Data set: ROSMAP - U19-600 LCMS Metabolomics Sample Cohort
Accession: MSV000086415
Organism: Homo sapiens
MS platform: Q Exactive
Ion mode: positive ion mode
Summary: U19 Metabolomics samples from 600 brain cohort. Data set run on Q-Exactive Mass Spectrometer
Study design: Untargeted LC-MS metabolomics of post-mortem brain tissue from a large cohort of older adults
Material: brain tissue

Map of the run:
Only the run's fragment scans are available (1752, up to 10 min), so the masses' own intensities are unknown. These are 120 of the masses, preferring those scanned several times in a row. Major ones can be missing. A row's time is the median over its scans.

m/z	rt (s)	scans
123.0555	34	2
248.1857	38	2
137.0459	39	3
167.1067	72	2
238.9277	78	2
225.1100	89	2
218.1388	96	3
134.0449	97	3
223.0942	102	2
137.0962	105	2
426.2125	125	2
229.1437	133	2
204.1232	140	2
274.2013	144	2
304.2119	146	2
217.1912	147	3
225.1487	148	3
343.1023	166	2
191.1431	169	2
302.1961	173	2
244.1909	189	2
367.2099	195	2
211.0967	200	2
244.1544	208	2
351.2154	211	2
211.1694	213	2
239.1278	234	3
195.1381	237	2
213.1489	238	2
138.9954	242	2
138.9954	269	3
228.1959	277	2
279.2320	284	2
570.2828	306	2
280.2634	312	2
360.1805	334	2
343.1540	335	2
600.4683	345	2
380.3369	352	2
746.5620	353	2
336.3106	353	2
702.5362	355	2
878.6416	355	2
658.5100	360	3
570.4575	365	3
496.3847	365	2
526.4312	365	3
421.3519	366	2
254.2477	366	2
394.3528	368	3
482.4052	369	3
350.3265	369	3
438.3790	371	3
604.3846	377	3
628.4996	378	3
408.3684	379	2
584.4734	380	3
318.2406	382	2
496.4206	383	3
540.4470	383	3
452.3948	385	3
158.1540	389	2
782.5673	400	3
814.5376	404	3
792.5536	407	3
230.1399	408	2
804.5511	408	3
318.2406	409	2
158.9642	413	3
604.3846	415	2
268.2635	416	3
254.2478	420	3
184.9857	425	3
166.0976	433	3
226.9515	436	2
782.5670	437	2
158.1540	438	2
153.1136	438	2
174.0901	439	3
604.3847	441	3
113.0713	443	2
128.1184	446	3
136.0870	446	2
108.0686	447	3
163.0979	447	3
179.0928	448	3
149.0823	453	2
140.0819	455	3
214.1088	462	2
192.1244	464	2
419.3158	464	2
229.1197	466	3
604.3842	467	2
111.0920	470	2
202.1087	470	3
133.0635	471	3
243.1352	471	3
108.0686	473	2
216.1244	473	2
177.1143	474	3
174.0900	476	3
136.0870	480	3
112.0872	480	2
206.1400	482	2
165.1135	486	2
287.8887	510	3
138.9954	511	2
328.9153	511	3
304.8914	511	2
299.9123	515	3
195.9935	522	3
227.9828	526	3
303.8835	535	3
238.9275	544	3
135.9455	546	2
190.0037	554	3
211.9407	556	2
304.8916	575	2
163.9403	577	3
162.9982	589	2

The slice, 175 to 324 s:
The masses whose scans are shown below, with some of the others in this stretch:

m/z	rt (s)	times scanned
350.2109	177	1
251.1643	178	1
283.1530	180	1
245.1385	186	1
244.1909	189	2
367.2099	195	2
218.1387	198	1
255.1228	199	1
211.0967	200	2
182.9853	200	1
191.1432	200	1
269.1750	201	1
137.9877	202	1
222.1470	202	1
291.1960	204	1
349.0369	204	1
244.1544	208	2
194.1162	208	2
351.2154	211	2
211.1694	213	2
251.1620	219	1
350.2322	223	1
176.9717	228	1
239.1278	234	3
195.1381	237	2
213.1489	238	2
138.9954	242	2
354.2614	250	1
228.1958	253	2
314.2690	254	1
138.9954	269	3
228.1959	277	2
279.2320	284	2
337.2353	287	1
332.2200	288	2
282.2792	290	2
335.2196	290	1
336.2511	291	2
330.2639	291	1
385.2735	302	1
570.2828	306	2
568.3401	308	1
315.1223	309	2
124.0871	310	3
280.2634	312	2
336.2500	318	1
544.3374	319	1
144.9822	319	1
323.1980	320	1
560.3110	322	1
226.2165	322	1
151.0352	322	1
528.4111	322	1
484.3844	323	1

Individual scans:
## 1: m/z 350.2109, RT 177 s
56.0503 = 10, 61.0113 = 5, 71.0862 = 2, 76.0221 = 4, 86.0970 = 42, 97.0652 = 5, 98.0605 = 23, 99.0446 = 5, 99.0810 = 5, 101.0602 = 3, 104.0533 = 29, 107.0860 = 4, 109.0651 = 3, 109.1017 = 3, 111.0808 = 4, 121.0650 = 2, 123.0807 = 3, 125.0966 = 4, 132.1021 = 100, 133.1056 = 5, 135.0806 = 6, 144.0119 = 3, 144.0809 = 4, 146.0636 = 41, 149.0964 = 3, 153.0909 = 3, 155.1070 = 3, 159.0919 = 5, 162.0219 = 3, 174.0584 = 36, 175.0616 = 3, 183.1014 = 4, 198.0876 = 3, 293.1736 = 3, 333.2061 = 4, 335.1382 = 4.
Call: By mass alone: 135.0806 C9H11O+, 132.1021 C6H14NO2+, 99.0446 C5H7O2+, 98.0605 C5H8NO+, 86.0970 C5H12N+. Commonly read as 86.0970 (leucine or isoleucine immonium), though other structures fit. Candidate ion formulas, none certain: C15H32N3O4S+ 0.50. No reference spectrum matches.

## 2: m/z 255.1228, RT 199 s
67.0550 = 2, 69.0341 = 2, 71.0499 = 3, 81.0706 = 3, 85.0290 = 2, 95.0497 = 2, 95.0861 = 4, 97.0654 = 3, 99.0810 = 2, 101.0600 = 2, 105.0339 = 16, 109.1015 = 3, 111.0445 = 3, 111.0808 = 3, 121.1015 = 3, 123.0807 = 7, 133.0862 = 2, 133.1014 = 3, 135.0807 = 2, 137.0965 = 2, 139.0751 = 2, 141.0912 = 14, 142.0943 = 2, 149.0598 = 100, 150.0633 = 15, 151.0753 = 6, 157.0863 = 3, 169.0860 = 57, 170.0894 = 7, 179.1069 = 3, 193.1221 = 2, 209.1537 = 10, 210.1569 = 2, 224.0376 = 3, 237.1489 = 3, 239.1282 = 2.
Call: Tentatively 2-[2-(2-hydroxyethoxy)ethoxy]ethyl benzoate, O=C(OCCOCCOCCO)c1ccccc1 (C13H18O5, [M+H]+).
Annotated peaks: 105.0339 = C7H5O+; 123.0807 = C8H11O+; 141.0912 = C8H13O2+; 149.0598 = C9H9O2+; 151.0753 = C9H11O2+; 169.0860 = C9H13O3+
Structure candidates for C13H18O5 [M+H]+, most likely first: 2-[2-(2-hydroxyethoxy)ethoxy]ethyl benzoate, O=C(OCCOCCOCCO)c1ccccc1 0.60; none of these 0.40

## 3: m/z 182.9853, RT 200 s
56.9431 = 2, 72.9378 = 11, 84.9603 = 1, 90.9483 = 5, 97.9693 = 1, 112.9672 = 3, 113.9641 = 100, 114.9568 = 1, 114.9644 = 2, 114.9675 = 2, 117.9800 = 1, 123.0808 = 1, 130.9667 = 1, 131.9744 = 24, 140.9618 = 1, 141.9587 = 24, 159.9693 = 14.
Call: Reads as inorganic or metal-containing ion.

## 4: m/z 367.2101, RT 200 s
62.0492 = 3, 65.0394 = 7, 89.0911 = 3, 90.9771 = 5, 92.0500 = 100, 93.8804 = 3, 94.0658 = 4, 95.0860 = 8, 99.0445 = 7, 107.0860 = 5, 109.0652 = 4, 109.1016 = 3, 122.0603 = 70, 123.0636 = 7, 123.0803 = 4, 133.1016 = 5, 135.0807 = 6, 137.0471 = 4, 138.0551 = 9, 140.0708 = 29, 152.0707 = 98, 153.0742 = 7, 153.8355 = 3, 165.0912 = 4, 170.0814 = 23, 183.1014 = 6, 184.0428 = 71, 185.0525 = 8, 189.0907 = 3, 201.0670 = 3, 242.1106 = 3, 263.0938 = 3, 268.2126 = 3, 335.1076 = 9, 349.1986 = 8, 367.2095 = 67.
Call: Tentative composition C18H32NaO6+. This scan alone may not settle the call. Some main peaks are unassigned, so the spectrum may be mixed.

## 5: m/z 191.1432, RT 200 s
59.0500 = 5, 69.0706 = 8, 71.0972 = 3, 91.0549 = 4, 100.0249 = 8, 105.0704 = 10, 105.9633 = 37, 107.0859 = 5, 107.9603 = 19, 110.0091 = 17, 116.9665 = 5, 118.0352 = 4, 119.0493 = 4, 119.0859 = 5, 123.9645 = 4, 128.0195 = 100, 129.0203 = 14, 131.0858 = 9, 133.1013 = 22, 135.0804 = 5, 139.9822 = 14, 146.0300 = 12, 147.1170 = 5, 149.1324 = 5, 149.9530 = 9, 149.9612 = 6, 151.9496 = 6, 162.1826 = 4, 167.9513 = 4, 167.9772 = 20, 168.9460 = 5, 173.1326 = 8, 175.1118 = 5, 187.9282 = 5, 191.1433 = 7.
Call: The ion is C13H19O+. This scan alone may not settle the call. Some main peaks are unassigned, so the spectrum may be mixed.

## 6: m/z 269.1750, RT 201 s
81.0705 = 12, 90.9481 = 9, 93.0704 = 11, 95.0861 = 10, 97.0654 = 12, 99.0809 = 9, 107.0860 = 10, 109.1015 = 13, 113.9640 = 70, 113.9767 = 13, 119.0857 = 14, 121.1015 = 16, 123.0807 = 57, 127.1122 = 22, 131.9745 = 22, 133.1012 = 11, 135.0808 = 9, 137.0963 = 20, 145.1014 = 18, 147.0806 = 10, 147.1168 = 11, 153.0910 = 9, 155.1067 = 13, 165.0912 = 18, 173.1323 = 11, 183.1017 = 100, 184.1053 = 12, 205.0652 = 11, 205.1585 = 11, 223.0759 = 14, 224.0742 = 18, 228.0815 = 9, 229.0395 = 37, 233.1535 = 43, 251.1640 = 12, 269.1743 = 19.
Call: Ion C15H25O4+, likely [M+H]+ of C15H24O4; structure open.
Annotated peaks: 81.0705 = C6H9+; 93.0704 = C7H9+; 95.0861 = C7H11+; 97.0654 = C6H9O+; 99.0809 = C6H11O+; 107.0860 = C8H11+; 109.1015 = C8H13+; 119.0857 = C9H11+; 121.1015 = C9H13+; 123.0807 = C8H11O+; 127.1122 = C8H15O+; 133.1012 = C10H13+; 135.0808 = C9H11O+; 137.0963 = C9H13O+; 145.1014 = C11H13+; 147.0806 = C10H11O+; 147.1168 = C11H15+; 153.0910 = C9H13O2+; 155.1067 = C9H15O2+; 165.0912 = C10H13O2+; 173.1323 = C13H17+; 183.1017 = C10H15O3+; 205.1585 = C14H21O+; 233.1535 = C15H21O2+; 251.1640 = C15H23O3+; 269.1743 = C15H25O4+ precursor

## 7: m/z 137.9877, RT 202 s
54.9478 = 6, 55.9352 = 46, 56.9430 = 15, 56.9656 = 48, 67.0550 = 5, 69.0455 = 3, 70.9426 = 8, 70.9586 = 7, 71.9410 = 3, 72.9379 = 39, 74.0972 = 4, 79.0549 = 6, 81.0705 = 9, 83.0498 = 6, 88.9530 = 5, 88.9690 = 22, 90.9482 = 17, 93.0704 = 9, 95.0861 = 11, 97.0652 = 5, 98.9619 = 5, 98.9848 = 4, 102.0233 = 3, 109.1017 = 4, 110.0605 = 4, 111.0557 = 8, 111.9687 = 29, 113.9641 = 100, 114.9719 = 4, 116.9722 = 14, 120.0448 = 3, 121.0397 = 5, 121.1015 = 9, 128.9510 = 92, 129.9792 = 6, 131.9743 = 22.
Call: Reads as inorganic or metal-containing ion.

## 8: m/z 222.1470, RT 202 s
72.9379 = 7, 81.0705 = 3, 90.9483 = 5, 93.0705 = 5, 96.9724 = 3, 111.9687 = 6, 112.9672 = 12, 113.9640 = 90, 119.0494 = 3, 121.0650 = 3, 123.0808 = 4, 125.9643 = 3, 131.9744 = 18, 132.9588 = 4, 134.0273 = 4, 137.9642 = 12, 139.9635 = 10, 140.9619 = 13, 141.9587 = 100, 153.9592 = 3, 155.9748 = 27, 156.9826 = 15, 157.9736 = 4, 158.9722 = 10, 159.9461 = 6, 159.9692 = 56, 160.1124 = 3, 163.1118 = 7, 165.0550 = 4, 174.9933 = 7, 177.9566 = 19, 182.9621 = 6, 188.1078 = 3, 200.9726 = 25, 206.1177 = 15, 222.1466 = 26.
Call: Reads as inorganic or metal-containing ion.

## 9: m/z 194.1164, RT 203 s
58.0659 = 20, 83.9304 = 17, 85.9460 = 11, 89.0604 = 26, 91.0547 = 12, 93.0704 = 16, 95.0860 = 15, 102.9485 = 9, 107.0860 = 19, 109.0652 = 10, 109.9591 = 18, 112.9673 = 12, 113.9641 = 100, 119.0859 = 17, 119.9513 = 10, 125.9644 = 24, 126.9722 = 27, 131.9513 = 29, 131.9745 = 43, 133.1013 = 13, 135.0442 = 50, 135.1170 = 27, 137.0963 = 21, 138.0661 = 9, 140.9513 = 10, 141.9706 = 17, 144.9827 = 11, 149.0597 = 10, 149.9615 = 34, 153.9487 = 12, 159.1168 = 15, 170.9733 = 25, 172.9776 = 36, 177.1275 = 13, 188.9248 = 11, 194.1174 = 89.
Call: Reads as inorganic or metal-containing ion. This scan alone may not settle the call.

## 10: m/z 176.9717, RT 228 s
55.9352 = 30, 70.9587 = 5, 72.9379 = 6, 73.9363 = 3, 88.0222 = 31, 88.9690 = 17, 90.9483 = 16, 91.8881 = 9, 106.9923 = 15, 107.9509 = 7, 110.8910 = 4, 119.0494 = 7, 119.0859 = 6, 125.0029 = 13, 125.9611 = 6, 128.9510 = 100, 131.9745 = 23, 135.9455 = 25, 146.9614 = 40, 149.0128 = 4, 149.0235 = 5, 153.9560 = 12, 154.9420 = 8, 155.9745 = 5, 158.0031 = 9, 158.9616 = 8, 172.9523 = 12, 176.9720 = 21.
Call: Reads as inorganic or metal-containing ion.

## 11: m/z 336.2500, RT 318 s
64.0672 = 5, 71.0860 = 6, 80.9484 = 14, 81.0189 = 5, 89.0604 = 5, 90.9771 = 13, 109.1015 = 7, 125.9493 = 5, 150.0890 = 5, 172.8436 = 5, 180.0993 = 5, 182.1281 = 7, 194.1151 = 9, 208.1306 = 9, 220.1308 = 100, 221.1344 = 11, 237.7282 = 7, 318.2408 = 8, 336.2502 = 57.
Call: Ion C18H35NNaO3+, likely [M+Na]+ of C18H35NO3; structure open. This scan alone may not settle the call.
Annotated peaks: 71.0860 = C5H11+; 109.1015 = C8H13+; 150.0890 = C7H13NNaO+; 180.0993 = C8H15NNaO2+; 194.1151 = C9H17NNaO2+; 208.1306 = C10H19NNaO2+; 220.1308 = C11H19NNaO2+; 318.2408 = C18H33NNaO2+; 336.2502 = C18H35NNaO3+ precursor

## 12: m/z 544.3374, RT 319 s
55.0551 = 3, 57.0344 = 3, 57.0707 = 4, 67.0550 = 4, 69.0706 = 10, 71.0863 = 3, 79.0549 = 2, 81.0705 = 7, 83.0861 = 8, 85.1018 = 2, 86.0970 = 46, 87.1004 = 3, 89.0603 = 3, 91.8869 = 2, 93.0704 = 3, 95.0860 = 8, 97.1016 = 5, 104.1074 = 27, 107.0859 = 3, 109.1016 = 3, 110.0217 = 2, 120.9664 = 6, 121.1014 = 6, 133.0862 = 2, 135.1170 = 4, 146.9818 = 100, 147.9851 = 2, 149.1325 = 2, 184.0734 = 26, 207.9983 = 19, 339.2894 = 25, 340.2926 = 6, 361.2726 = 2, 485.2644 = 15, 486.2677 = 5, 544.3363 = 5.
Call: Lipid LPC 18:1 (C26H52NO7P, [M+Na]+); chains and positions are not fixed.
Annotated peaks: 67.0550 = C5H7+; 69.0706 = C5H9+; 81.0705 = C6H9+; 83.0861 = C6H11+; 86.0970 = C5H12N+; 95.0860 = C7H11+; 97.1016 = C7H13+; 104.1074 = C5H14NO+; 121.1014 = C9H13+; 135.1170 = C10H15+; 146.9818 = C2H5NaO4P+; 207.9983 = C3H8NNaO6P+; 339.2894 = C21H39O3+; 485.2644 = C23H43NaO7P+; 544.3363 = C26H52NNaO7P+ precursor

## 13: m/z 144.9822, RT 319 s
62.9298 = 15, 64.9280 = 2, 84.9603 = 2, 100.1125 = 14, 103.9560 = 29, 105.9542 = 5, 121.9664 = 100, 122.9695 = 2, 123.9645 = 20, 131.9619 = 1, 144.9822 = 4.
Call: Reads as inorganic or metal-containing ion.

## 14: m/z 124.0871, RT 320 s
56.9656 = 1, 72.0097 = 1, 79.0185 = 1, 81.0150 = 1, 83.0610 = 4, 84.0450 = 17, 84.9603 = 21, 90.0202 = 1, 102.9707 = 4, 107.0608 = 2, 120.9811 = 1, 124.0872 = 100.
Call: Tentative composition C6H10N3+. This scan alone may not settle the call.

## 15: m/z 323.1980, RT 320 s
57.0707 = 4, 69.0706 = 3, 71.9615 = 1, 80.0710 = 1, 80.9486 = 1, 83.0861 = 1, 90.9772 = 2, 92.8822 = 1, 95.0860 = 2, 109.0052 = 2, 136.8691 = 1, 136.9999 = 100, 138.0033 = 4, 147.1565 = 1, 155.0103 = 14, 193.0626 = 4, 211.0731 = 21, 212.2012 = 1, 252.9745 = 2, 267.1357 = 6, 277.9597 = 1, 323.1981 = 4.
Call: [M+H]+ of C15H31O5P, probably butyl 3-dibutoxyphosphorylpropanoate, CCCCOC(=O)CCP(=O)(OCCCC)OCCCC.
Annotated peaks: 136.9999 = C3H6O4P+; 155.0103 = C3H8O5P+; 211.0731 = C7H16O5P+; 267.1357 = C11H24O5P+; 323.1981 = C15H32O5P+ precursor
Structure candidates for C15H31O5P [M+H]+, most likely first: butyl 3-dibutoxyphosphorylpropanoate, CCCCOC(=O)CCP(=O)(OCCCC)OCCCC 0.72; none of these 0.28

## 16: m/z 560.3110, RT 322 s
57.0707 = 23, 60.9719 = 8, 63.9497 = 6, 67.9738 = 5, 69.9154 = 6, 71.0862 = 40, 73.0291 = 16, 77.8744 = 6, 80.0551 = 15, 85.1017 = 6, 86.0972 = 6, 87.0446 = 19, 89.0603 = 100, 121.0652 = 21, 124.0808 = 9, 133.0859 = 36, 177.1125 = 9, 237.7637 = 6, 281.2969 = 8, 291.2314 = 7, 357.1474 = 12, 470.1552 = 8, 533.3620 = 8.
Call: Comes out with scan 12, and together they fit one molecule, C26H52NO7P, as [M+Na]+ there and [M+K]+ here. Likely the lipid LPC 18:1 (C26H52NO7P, [M+K]+). This scan alone may not settle the call.
Annotated peaks: 57.0707 = C4H9+; 71.0862 = C5H11+; 73.0291 = C3H5O2+; 85.1017 = C6H13+; 86.0972 = C5H12N+; 87.0446 = C4H7O2+; 121.0652 = C8H9O+

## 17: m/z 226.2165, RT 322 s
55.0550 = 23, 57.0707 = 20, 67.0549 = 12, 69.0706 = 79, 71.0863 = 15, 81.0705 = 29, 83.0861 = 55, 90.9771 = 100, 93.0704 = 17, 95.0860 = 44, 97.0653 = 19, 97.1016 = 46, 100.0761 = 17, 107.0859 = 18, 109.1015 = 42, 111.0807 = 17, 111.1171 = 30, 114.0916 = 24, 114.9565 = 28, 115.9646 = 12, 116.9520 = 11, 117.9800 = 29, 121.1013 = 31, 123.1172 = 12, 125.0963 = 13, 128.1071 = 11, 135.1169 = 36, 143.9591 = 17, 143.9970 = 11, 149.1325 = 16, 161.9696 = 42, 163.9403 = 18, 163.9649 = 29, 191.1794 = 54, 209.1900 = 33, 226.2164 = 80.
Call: The ion is C14H28NO+.
Annotated peaks: 55.0550 = C4H7+; 57.0707 = C4H9+; 67.0549 = C5H7+; 69.0706 = C5H9+; 71.0863 = C5H11+; 81.0705 = C6H9+; 83.0861 = C6H11+; 93.0704 = C7H9+; 95.0860 = C7H11+; 97.0653 = C6H9O+; 97.1016 = C7H13+; 100.0761 = C5H10NO+; 107.0859 = C8H11+; 109.1015 = C8H13+; 111.0807 = C7H11O+; 111.1171 = C8H15+; 114.0916 = C6H12NO+; 121.1013 = C9H13+; 123.1172 = C9H15+; 125.0963 = C8H13O+; 128.1071 = C7H14NO+; 149.1325 = C11H17+; 191.1794 = C14H23+; 209.1900 = C14H25O+; 226.2164 = C14H28NO+ precursor

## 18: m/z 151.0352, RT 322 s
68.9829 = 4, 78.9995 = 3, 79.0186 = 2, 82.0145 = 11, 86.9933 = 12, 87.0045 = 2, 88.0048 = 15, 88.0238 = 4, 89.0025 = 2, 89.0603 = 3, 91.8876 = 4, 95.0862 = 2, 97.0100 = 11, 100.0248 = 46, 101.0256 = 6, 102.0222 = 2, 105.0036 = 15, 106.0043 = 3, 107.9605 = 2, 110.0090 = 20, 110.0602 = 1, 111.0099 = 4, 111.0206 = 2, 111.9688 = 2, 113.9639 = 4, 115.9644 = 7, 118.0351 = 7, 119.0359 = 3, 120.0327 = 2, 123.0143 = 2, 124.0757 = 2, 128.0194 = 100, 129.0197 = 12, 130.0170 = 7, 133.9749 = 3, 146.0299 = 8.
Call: Reads as magnesium adduct ion (MgC5H7N2O2+).

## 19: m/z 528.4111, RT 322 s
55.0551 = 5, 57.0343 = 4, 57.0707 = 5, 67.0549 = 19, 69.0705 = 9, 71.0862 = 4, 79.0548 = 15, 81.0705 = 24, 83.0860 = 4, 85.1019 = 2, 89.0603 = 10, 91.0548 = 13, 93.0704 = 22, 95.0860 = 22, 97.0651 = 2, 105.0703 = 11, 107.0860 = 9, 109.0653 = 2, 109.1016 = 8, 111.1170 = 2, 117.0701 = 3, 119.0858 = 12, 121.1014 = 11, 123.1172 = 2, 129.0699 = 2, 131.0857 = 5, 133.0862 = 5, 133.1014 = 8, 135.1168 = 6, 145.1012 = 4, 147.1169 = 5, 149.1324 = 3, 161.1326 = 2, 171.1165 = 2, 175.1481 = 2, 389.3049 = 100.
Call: Tentative composition C26H58NO9+. This scan alone may not settle the call.
Annotated peaks: 55.0551 = C4H7+; 57.0707 = C4H9+; 67.0549 = C5H7+; 69.0705 = C5H9+; 71.0862 = C5H11+; 79.0548 = C6H7+; 81.0705 = C6H9+; 83.0860 = C6H11+; 89.0603 = C4H9O2+; 91.0548 = C7H7+; 93.0704 = C7H9+; 95.0860 = C7H11+; 105.0703 = C8H9+; 107.0860 = C8H11+; 109.1016 = C8H13+; 119.0858 = C9H11+; 121.1014 = C9H13+; 131.0857 = C10H11+; 133.0862 = C6H13O3+; 133.1014 = C10H13+; 135.1168 = C10H15+; 145.1012 = C11H13+; 147.1169 = C11H15+

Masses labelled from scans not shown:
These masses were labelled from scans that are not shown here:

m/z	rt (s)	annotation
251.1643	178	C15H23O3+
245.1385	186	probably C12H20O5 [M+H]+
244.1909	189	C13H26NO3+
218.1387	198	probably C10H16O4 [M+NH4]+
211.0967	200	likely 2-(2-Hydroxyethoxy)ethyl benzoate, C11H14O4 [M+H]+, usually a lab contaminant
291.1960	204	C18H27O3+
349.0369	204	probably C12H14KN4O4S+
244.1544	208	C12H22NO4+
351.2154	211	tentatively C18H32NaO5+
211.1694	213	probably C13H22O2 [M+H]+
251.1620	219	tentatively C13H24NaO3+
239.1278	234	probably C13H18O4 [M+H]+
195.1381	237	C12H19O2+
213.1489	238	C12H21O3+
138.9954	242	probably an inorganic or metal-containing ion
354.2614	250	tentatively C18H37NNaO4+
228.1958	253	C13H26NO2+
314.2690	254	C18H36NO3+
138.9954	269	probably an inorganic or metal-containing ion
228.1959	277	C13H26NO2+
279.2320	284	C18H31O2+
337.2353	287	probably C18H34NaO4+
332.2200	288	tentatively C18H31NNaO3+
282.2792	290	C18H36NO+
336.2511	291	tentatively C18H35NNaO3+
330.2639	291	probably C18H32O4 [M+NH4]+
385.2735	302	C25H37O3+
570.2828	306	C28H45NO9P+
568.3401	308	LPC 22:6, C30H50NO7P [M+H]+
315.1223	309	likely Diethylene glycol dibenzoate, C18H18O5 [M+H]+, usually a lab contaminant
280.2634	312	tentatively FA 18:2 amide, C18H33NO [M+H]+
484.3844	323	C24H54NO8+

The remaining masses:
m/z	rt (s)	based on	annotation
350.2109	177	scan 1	no label
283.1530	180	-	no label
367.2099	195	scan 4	tentatively C18H32NaO6+ (the spectrum may be mixed)
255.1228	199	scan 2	tentatively 2-[2-(2-hydroxyethoxy)ethoxy]ethyl benzoate, C13H18O5 [M+H]+, usually a lab contaminant
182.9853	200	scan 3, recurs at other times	probably an inorganic or metal-containing ion (perhaps background, or a peak's tail)
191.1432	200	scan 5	probably C13H19O+ (the spectrum may be mixed)
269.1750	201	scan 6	probably C15H24O4 [M+H]+
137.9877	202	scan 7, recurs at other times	probably an inorganic or metal-containing ion (perhaps background, or a peak's tail)
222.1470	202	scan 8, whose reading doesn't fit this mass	no label
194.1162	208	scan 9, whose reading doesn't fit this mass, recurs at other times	no label (perhaps background, or a peak's tail)
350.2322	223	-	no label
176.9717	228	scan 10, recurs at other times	probably an inorganic or metal-containing ion (perhaps background, or a peak's tail)
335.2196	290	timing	probably [M+Na]+ of the molecule that gives 330.2639 (C18H32O4)
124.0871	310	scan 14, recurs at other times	tentatively C6H10N3+ (perhaps background, or a peak's tail)
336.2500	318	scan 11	probably C18H35NO3 [M+Na]+
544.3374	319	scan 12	LPC 18:1, C26H52NO7P [M+Na]+
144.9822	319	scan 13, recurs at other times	probably an inorganic or metal-containing ion (perhaps background, or a peak's tail)
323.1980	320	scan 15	likely butyl 3-dibutoxyphosphorylpropanoate, C15H31O5P [M+H]+, usually a lab contaminant
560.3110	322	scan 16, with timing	probably [M+K]+ of the molecule that gives 544.3374 (LPC 18:1)
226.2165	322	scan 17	C14H28NO+
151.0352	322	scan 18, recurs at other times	probably a magnesium adduct ion (perhaps background, or a peak's tail)
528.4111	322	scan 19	tentatively C26H58NO9+

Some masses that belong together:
- At 291 s, 2 masses probably come from one molecule, C18H32O4: 330.2639 [M+NH4]+ and 335.2196 [M+Na]+.
- At 319 s, 2 masses probably come from one molecule, LPC 18:1 (C26H52NO7P): 544.3374 [M+Na]+ and 560.3110 [M+K]+.